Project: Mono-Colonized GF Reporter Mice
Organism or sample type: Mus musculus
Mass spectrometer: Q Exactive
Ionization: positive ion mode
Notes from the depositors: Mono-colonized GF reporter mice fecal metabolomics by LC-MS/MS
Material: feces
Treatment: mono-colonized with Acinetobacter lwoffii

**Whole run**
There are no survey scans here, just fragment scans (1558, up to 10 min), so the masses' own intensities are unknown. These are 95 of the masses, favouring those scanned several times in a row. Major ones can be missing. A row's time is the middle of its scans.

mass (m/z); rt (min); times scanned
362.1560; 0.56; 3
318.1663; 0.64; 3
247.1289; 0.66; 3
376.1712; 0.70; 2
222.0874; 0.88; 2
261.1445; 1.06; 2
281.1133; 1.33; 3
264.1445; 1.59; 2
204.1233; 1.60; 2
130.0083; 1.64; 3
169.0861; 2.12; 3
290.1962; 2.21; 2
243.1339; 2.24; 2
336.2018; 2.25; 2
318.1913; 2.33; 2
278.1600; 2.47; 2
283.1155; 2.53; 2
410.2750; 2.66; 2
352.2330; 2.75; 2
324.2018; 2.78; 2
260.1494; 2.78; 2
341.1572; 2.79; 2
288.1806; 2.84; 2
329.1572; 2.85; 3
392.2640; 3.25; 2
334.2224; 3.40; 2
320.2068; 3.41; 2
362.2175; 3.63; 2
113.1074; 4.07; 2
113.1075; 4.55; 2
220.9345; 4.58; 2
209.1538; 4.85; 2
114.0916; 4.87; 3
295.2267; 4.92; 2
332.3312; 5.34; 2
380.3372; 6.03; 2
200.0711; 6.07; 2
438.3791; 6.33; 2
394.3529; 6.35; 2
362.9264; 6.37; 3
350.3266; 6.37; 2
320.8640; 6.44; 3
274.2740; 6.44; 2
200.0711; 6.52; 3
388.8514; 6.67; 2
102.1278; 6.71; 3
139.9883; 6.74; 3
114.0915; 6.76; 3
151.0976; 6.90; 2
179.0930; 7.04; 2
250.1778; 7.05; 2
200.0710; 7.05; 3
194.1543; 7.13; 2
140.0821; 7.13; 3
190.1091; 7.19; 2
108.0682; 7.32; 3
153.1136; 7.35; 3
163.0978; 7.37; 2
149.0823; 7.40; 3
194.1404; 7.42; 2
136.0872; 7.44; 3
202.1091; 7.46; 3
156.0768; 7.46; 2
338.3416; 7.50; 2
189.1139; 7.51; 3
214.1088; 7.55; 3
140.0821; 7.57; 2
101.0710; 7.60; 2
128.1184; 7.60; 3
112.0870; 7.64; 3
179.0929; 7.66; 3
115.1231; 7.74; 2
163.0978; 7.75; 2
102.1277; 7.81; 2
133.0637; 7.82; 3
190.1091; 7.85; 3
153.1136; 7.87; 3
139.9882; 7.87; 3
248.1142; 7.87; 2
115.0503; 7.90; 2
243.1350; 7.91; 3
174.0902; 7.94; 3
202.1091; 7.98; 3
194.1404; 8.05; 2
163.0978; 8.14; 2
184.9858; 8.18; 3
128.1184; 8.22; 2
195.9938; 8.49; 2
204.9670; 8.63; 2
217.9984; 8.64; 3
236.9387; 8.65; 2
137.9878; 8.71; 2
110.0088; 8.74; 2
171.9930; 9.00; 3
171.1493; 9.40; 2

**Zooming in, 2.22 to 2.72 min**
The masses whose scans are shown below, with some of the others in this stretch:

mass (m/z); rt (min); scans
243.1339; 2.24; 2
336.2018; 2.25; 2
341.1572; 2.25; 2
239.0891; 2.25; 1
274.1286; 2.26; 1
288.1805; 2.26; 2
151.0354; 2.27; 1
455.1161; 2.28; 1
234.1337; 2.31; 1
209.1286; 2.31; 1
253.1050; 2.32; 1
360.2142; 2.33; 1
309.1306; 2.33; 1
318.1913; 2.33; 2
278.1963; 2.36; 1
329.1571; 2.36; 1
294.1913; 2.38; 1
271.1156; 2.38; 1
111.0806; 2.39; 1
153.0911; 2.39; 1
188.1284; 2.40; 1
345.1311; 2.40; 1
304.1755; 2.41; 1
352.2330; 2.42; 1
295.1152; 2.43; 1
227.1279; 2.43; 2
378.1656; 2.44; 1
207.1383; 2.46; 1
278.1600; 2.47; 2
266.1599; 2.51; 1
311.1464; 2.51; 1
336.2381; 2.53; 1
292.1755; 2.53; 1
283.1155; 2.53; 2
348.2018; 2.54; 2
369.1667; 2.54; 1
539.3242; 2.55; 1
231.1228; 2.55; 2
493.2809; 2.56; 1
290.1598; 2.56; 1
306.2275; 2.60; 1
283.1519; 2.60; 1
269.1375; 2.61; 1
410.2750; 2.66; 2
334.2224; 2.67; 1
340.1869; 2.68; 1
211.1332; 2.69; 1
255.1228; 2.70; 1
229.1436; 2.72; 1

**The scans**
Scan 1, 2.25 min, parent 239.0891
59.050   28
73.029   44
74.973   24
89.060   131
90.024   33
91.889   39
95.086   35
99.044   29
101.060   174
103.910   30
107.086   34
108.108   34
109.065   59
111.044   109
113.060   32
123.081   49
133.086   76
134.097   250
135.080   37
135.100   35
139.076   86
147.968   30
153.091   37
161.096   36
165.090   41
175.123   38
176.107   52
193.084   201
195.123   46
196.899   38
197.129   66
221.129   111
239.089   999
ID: Tentative composition C10H16NaO5+. A better scan would help confirm this. Estimated probability 0.73.
Peaks:
59.050 C3H7O+
73.029 C3H5O2+
89.060 C4H9O2+
95.086 C7H11+
99.044 C5H7O2+
101.060 C5H9O2+
107.086 C8H11+
109.065 C7H9O+
111.044 C6H7O2+
113.060 C6H9O2+
123.081 C8H11O+
133.086 C6H13O3+
135.080 C9H11O+
139.076 C8H11O2+
153.091 C9H13O2+ loss of CH3NaO3
165.090 C10H13O2+
193.084 C9H14NaO3+ loss of CH2O2
239.089 C10H16NaO5+ precursor

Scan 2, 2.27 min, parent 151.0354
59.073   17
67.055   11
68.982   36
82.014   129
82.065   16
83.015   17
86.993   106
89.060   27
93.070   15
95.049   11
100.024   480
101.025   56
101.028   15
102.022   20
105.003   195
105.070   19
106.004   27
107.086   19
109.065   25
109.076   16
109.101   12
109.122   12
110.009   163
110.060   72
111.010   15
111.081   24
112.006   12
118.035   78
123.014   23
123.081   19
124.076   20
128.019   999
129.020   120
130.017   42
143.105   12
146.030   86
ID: Likely magnesium adduct ion: MgC5H7N2O2+. Estimated probability 0.79.

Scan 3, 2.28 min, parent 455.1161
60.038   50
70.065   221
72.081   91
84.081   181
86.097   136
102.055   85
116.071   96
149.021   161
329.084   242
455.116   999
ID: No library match. Formula candidates: C16H27N2O9S2+, score 0.13. By mass alone: 116.071 C5H10NO2+, 102.055 C4H8NO2+, 86.097 C5H12N+, 84.081 C5H10N+, 72.081 C4H10N+, 70.065 C4H8N+.

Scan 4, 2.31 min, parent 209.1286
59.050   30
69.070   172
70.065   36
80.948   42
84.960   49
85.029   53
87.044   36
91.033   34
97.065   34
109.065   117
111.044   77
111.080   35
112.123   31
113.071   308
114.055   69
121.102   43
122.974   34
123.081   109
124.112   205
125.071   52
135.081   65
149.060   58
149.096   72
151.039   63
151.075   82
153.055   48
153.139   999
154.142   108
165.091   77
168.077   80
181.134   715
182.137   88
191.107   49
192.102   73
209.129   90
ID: Tentative composition C11H17N2O2+. Estimated probability 0.83.
Peaks:
69.070 C5H9+
85.029 C4H5O2+
109.065 C7H9O+
111.044 C6H7O2+ loss of C5H10N2
113.071 C5H9N2O+ loss of C6H8O
114.055 C5H8NO2+ loss of C6H9N
121.102 C9H13+ loss of C2H4N2O2
123.081 C8H11O+ loss of C3H6N2O
124.112 C8H14N+ loss of C3H3NO2
125.071 C6H9N2O+ loss of C5H8O
135.081 C9H11O+ loss of C2H6N2O
149.060 C9H9O2+ loss of C2H8N2
149.096 C10H13O+ loss of CH4N2O
151.075 C9H11O2+ loss of C2H6N2
153.139 C9H17N2+ loss of C2O2
165.091 C10H13O2+ loss of CH4N2
181.134 C10H17N2O+ loss of CO
192.102 C11H14NO2+ loss of NH3
209.129 C11H17N2O2+ precursor

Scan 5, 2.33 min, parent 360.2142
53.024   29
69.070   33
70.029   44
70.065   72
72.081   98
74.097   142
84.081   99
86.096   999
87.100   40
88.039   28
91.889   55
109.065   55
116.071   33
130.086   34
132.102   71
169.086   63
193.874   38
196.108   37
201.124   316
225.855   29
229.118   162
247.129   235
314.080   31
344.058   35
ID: Ion C16H30N3O6+, likely [M+H]+ of C16H29N3O6; structure open. Estimated probability 0.95.
Chance of each structure for C16H29N3O6 [M+H]+:
Ile-Asp-Ile, CCC(C)C(N)C(=O)NC(CC(=O)O)C(=O)NC(C(=O)O)C(C)CC 11%
Leu-Asp-Leu, CC(C)CC(N)C(=O)NC(CC(=O)O)C(=O)NC(CC(C)C)C(=O)O 8%
Leu-Asp-Ile, CCC(C)C(NC(=O)C(CC(=O)O)NC(=O)C(N)CC(C)C)C(=O)O 7%
Ile-Asp-Leu, CCC(C)C(N)C(=O)NC(CC(=O)O)C(=O)NC(CC(C)C)C(=O)O 6%
something else 68%
Peaks:
70.029 C3H4NO+
70.065 C4H8N+
72.081 C4H10N+
74.097 C4H12N+
84.081 C5H10N+
86.096 C5H12N+
109.065 C7H9O+
132.102 C6H14NO2+
169.086 C9H13O3+
201.124 C9H17N2O3+
229.118 C10H17N2O4+
247.129 C10H19N2O5+

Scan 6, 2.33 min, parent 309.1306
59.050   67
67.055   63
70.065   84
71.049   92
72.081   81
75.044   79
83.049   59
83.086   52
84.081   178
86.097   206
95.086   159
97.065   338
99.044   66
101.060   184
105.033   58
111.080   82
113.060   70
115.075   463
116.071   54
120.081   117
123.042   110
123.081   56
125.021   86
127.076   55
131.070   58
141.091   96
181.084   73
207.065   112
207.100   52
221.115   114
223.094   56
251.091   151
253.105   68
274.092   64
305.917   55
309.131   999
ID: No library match. Formula candidates: C12H25N2O3S2+, score 0.15. By mass alone: 141.091 C8H13O2+, 127.076 C7H11O2+, 123.081 C8H11O+, 120.081 C8H10N+, 116.071 C5H10NO2+, 95.086 C7H11+, 86.097 C5H12N+, 84.081 C5H10N+, 83.086 C6H11+, 75.044 C3H7O2+, 72.081 C4H10N+, 71.049 C4H7O+, 70.065 C4H8N+, 67.055 C5H7+, 59.050 C3H7O+.

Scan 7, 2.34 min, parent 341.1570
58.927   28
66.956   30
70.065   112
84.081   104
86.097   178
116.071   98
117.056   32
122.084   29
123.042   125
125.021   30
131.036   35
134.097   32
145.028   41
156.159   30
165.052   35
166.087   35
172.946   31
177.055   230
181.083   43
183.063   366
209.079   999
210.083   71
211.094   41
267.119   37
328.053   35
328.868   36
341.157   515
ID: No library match. No formula scored well. By mass alone: 116.071 C5H10NO2+, 86.097 C5H12N+, 84.081 C5H10N+, 70.065 C4H8N+.

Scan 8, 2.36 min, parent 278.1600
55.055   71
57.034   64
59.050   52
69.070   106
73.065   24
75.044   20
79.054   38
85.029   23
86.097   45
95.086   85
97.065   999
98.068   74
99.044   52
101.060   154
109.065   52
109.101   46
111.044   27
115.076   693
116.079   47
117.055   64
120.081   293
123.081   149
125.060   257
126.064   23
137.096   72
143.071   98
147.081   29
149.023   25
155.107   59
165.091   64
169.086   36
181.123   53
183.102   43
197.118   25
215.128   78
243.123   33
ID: Composition C12H24NO6+; not identified further. A better scan would help confirm this. Estimated probability 0.97.
Peaks:
55.055 C4H7+
57.034 C3H5O+
59.050 C3H7O+
69.070 C5H9+
95.086 C7H11+
97.065 C6H9O+
99.044 C5H7O2+
101.060 C5H9O2+
109.065 C7H9O+
109.101 C8H13+
115.076 C6H11O2+
117.055 C5H9O3+
123.081 C8H11O+
125.060 C7H9O2+
137.096 C9H13O+
143.071 C7H11O3+
155.107 C9H15O2+
165.091 C10H13O2+
181.123 C11H17O2+
183.102 C10H15O3+
215.128 C11H19O4+ loss of CH5NO2

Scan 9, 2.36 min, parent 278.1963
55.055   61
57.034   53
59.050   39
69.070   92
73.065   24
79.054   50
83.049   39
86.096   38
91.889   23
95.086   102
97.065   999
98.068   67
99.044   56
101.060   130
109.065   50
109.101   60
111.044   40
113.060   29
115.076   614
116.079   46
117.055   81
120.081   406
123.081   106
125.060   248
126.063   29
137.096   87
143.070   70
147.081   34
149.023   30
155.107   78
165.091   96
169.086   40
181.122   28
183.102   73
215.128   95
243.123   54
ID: Tentative composition C13H28NO5+. Estimated probability 0.82.
Peaks:
55.055 C4H7+
57.034 C3H5O+
69.070 C5H9+
79.054 C6H7+
95.086 C7H11+
97.065 C6H9O+
99.044 C5H7O2+
101.060 C5H9O2+
109.065 C7H9O+
109.101 C8H13+
115.076 C6H11O2+
117.055 C5H9O3+
123.081 C8H11O+
125.060 C7H9O2+
137.096 C9H13O+
143.070 C7H11O3+
165.091 C10H13O2+
183.102 C10H15O3+
215.128 C11H19O4+

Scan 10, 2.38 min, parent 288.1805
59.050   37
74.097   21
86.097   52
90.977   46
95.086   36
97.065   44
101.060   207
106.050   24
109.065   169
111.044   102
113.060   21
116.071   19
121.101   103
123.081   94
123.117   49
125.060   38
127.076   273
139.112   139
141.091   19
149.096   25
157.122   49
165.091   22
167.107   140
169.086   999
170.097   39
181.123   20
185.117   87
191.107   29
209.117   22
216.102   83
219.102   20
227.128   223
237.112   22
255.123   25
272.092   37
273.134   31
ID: Ion C14H26NO5+, likely [M+NH4]+ of C14H22O5; structure open. Estimated probability 0.75.
Peaks:
97.065 C6H9O+
101.060 C5H9O2+
109.065 C7H9O+
111.044 C6H7O2+
121.101 C9H13+
123.081 C8H11O+
123.117 C9H15+
127.076 C7H11O2+
139.112 C9H15O+
157.122 C9H17O2+
167.107 C10H15O2+
169.086 C9H13O3+
185.117 C10H17O3+
227.128 C12H19O4+ loss of C2H7NO

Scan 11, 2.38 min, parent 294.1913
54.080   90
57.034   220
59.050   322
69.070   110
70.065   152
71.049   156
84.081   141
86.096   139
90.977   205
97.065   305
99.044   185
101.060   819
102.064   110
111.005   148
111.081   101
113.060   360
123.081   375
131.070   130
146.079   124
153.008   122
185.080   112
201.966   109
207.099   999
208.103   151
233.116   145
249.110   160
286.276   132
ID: Ion C13H28NO6+, likely [M+NH4]+ of C13H24O6; structure open. A better scan would help confirm this. Estimated probability 0.75.
Peaks:
57.034 C3H5O+
59.050 C3H7O+
69.070 C5H9+
71.049 C4H7O+
97.065 C6H9O+
99.044 C5H7O2+
101.060 C5H9O2+
111.081 C7H11O+
113.060 C6H9O2+
123.081 C8H11O+
131.070 C6H11O3+

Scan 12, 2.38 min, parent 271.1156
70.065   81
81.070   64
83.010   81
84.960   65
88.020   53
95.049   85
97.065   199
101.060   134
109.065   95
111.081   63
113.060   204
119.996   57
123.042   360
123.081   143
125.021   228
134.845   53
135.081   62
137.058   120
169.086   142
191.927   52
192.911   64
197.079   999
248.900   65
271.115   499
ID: Tentative composition C11H20NaO6+. Estimated probability 0.65.
Peaks:
81.070 C6H9+
83.010 C2H4NaO2+
95.049 C6H7O+
97.065 C6H9O+
101.060 C5H9O2+
109.065 C7H9O+
111.081 C7H11O+
113.060 C6H9O2+
123.042 C5H8NaO2+
123.081 C8H11O+
125.021 C4H6NaO3+
135.081 C9H11O+
137.058 C6H10NaO2+
169.086 C9H13O3+
197.079 C8H14NaO4+ loss of C3H6O2
271.115 C11H20NaO6+ precursor

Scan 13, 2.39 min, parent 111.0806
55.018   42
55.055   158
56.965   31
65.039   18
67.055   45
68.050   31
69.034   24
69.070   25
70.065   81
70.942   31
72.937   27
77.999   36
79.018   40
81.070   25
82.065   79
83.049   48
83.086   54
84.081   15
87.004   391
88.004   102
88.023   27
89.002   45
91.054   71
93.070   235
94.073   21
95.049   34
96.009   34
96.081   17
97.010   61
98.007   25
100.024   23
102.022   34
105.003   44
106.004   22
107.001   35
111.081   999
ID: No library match. No formula scored well. Neutral losses: H2O to 93.070, CO to 83.086, C2H4 to 83.049, C4H8 to 55.018. By mass alone: 95.049 C6H7O+, 93.070 C7H9+, 83.086 C6H11+, 82.065 C5H8N+, 81.070 C6H9+, 70.065 C4H8N+, 69.070 C5H9+, 69.034 C4H5O+, 68.050 C4H6N+, 67.055 C5H7+, 55.055 C4H7+, 55.018 C3H3O+.

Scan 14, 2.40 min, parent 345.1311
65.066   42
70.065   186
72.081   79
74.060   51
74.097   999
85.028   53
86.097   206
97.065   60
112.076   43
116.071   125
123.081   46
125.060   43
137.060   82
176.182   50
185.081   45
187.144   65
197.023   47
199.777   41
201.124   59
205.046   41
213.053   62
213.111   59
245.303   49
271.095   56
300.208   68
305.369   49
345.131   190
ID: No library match. No formula scored well. By mass alone: 116.071 C5H10NO2+, 86.097 C5H12N+, 85.028 C4H5O2+, 74.097 C4H12N+, 74.060 C3H8NO+, 72.081 C4H10N+, 70.065 C4H8N+.

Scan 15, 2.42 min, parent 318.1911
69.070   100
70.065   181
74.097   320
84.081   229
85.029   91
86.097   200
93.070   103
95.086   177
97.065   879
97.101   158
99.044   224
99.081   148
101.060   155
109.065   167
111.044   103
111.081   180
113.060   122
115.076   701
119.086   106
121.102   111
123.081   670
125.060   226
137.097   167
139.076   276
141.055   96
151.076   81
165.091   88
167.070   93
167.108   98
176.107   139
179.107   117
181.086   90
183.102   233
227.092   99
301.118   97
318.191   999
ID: Tentative composition C15H28NO6+. Estimated probability 0.89.
Peaks:
69.070 C5H9+
85.029 C4H5O2+
93.070 C7H9+
95.086 C7H11+
97.065 C6H9O+
97.101 C7H13+
99.044 C5H7O2+
99.081 C6H11O+
101.060 C5H9O2+
109.065 C7H9O+
111.044 C6H7O2+
111.081 C7H11O+
113.060 C6H9O2+
115.076 C6H11O2+
119.086 C9H11+
121.102 C9H13+
123.081 C8H11O+
125.060 C7H9O2+
137.097 C9H13O+
139.076 C8H11O2+
141.055 C7H9O3+
151.076 C9H11O2+
165.091 C10H13O2+
167.070 C9H11O3+
167.108 C10H15O2+
183.102 C10H15O3+
318.191 C15H28NO6+ precursor

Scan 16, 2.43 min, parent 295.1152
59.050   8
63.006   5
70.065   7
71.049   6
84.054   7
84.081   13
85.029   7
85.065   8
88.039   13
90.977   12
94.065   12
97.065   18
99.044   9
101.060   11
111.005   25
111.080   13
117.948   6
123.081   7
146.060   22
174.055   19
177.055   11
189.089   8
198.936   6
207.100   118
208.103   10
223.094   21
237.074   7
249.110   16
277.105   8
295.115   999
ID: C11H15N6O4+ fits the precursor's mass; [M+H]+ of C11H14N6O4. Structure not assigned.
Peaks:
59.050 C3H7O+
70.065 C4H8N+
71.049 C4H7O+
84.081 C5H10N+
85.029 C4H5O2+
85.065 C5H9O+
88.039 C3H6NO2+
94.065 C6H8N+
97.065 C6H9O+
99.044 C5H7O2+
101.060 C5H9O2+
111.080 C7H11O+
189.089 C8H9N6+
207.100 C8H11N6O+ loss of C3H4O3
223.094 C8H11N6O2+ loss of C3H4O2
237.074 C8H9N6O3+ loss of C3H6O
249.110 C10H13N6O2+ loss of CH2O2
277.105 C11H13N6O3+ loss of H2O
295.115 C11H15N6O4+ precursor

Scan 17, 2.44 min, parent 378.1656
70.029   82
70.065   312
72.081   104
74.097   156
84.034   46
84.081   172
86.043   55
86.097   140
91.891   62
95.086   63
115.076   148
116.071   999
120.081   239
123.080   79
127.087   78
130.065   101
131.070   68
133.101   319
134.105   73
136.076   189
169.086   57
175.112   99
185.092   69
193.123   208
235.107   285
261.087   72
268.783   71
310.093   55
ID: [M+H]+ of C18H23N3O6; a weak lead is Asp-Phe-Pro, NC(CC(=O)O)C(=O)NC(Cc1ccccc1)C(=O)N1CCCC1C(=O)O or something close to it. Estimated probability 0.51.
Chance of each structure for C18H23N3O6 [M+H]+:
Asp-Phe-Pro, NC(CC(=O)O)C(=O)NC(Cc1ccccc1)C(=O)N1CCCC1C(=O)O 43%
something else 57%
Peaks:
70.029 C3H4NO+
70.065 C4H8N+
72.081 C4H10N+
74.097 C4H12N+
84.081 C5H10N+
86.097 C5H12N+
95.086 C7H11+
115.076 C6H11O2+
116.071 C5H10NO2+
120.081 C8H10N+
123.080 C8H11O+
127.087 C6H11N2O+
130.065 C9H8N+
131.070 C6H11O3+
133.101 C10H13+
136.076 C8H10NO+
169.086 C9H13O3+
175.112 C12H15O+
185.092 C8H13N2O3+
193.123 C12H17O2+
235.107 C12H15N2O3+
261.087 C13H13N2O4+

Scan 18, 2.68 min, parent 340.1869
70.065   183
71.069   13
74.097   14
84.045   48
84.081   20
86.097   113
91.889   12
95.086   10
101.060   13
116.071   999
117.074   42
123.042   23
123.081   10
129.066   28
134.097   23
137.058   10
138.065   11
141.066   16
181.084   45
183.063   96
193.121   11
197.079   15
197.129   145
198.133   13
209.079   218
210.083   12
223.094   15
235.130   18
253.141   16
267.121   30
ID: Ion C16H26N3O5+, likely [M+H]+ of C16H25N3O5; structure open. Estimated probability 0.96.
Chance of each structure for C16H25N3O5 [M+H]+:
CCC(C)C(NC(=O)C1CCC(=O)N1)C(=O)N1CCCC1C(=O)O 23%
CC(C)CC(NC(=O)C1CCC(=O)N1)C(=O)N1CCCC1C(=O)O 10%
something else 67%
Peaks:
70.065 C4H8N+
84.045 C4H6NO+
86.097 C5H12N+
116.071 C5H10NO2+
197.129 C10H17N2O2+
209.079 C9H11N3O3+•

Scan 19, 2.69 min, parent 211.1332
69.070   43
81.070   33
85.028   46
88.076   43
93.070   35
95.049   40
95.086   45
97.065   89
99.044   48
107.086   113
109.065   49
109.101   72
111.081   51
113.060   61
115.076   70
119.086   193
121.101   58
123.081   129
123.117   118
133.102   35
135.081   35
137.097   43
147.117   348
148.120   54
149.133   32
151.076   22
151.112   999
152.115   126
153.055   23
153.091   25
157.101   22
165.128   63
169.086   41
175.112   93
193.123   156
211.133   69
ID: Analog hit: Methyl jasmonate | CCC=CCC1C(=O)CCC1CC(=O)OC | [M+H]+ | delta -14.0157 | -CH2. Likely C12H18O3, observed as [M+H]+. The scaffold is a hypothesis.
Peaks:
69.070 C5H9+
81.070 C6H9+
93.070 C7H9+
95.049 C6H7O+
95.086 C7H11+
97.065 C6H9O+
107.086 C8H11+
109.065 C7H9O+
109.101 C8H13+
111.081 C7H11O+
119.086 C9H11+ loss of C3H8O3
121.101 C9H13+ loss of C3H6O3
123.081 C8H11O+ loss of C4H8O2
123.117 C9H15+ loss of C3H4O3
133.102 C10H13+ loss of C2H6O3
135.081 C9H11O+ loss of C3H8O2
137.097 C9H13O+ loss of C3H6O2
147.117 C11H15+ loss of CH2O2 + H2O
149.133 C11H17+ loss of CH2O3
151.076 C9H11O2+ loss of C3H8O
151.112 C10H15O+ loss of C2H4O2
165.128 C11H17O+ loss of CH2O2
169.086 C9H13O3+ loss of C3H6
175.112 C12H15O+ loss of 2 H2O
193.123 C12H17O2+ loss of H2O
211.133 C12H19O3+ precursor

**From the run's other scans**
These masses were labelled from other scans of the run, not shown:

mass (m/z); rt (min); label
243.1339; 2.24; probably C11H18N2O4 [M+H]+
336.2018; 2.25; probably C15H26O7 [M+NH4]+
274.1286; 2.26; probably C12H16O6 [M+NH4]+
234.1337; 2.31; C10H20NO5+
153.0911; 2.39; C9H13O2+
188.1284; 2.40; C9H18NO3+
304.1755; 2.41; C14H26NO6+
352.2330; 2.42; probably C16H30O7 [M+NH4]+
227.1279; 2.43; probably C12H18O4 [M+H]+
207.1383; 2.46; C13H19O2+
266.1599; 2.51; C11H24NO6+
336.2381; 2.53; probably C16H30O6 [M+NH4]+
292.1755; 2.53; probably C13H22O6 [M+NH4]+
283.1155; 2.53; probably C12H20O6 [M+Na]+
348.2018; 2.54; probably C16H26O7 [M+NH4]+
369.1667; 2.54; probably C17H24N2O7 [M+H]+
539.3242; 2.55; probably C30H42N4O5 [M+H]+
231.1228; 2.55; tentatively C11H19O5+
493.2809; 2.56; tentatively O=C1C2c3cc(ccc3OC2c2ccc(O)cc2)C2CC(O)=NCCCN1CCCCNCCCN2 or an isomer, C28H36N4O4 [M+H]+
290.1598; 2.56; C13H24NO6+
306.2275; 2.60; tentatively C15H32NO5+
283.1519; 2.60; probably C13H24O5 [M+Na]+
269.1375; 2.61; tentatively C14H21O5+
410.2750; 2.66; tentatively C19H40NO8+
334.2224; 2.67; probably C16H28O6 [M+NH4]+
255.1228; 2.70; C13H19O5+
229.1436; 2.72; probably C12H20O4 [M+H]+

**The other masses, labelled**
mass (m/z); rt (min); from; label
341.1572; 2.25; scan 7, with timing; probably [M+Na]+ of the molecule that gives 336.2018 (C15H26O7)
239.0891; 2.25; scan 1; tentatively C10H16NaO5+
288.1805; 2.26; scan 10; probably C14H22O5 [M+NH4]+
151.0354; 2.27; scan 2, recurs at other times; probably a magnesium adduct ion (perhaps background, or a peak's tail)
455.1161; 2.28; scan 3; not assigned
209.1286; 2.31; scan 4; tentatively C11H17N2O2+
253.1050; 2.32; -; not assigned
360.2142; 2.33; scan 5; probably C16H29N3O6 [M+H]+
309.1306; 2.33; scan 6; not assigned
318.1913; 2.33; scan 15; tentatively C15H28NO6+
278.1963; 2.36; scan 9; tentatively C13H28NO5+
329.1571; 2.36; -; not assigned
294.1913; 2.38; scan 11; probably C13H24O6 [M+NH4]+
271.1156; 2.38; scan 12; tentatively C11H20NaO6+
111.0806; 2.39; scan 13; not assigned
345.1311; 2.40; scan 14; not assigned
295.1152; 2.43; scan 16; probably C11H14N6O4 [M+H]+
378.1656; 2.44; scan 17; tentatively Asp-Phe-Pro or an isomer, C18H23N3O6 [M+H]+
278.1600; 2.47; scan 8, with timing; probably [M+NH4]+ of the molecule that gives 283.1155 (C12H20O6)
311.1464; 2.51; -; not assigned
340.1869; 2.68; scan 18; probably C16H25N3O5 [M+H]+
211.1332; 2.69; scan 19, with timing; probably [M+H-H2O]+ of the molecule that gives 229.1436 (C12H20O4)

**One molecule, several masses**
- At 2.25 min, 2 masses probably come from one molecule, C15H26O7: 336.2018 [M+NH4]+ and 341.1572 [M+Na]+.
- At 2.53 min, 2 masses probably come from one molecule, C12H20O6: 283.1155 [M+Na]+ and 278.1600 [M+NH4]+.
- At 2.72 min, 2 masses probably come from one molecule, C12H20O4: 229.1436 [M+H]+ and 211.1332 [M+H-H2O]+.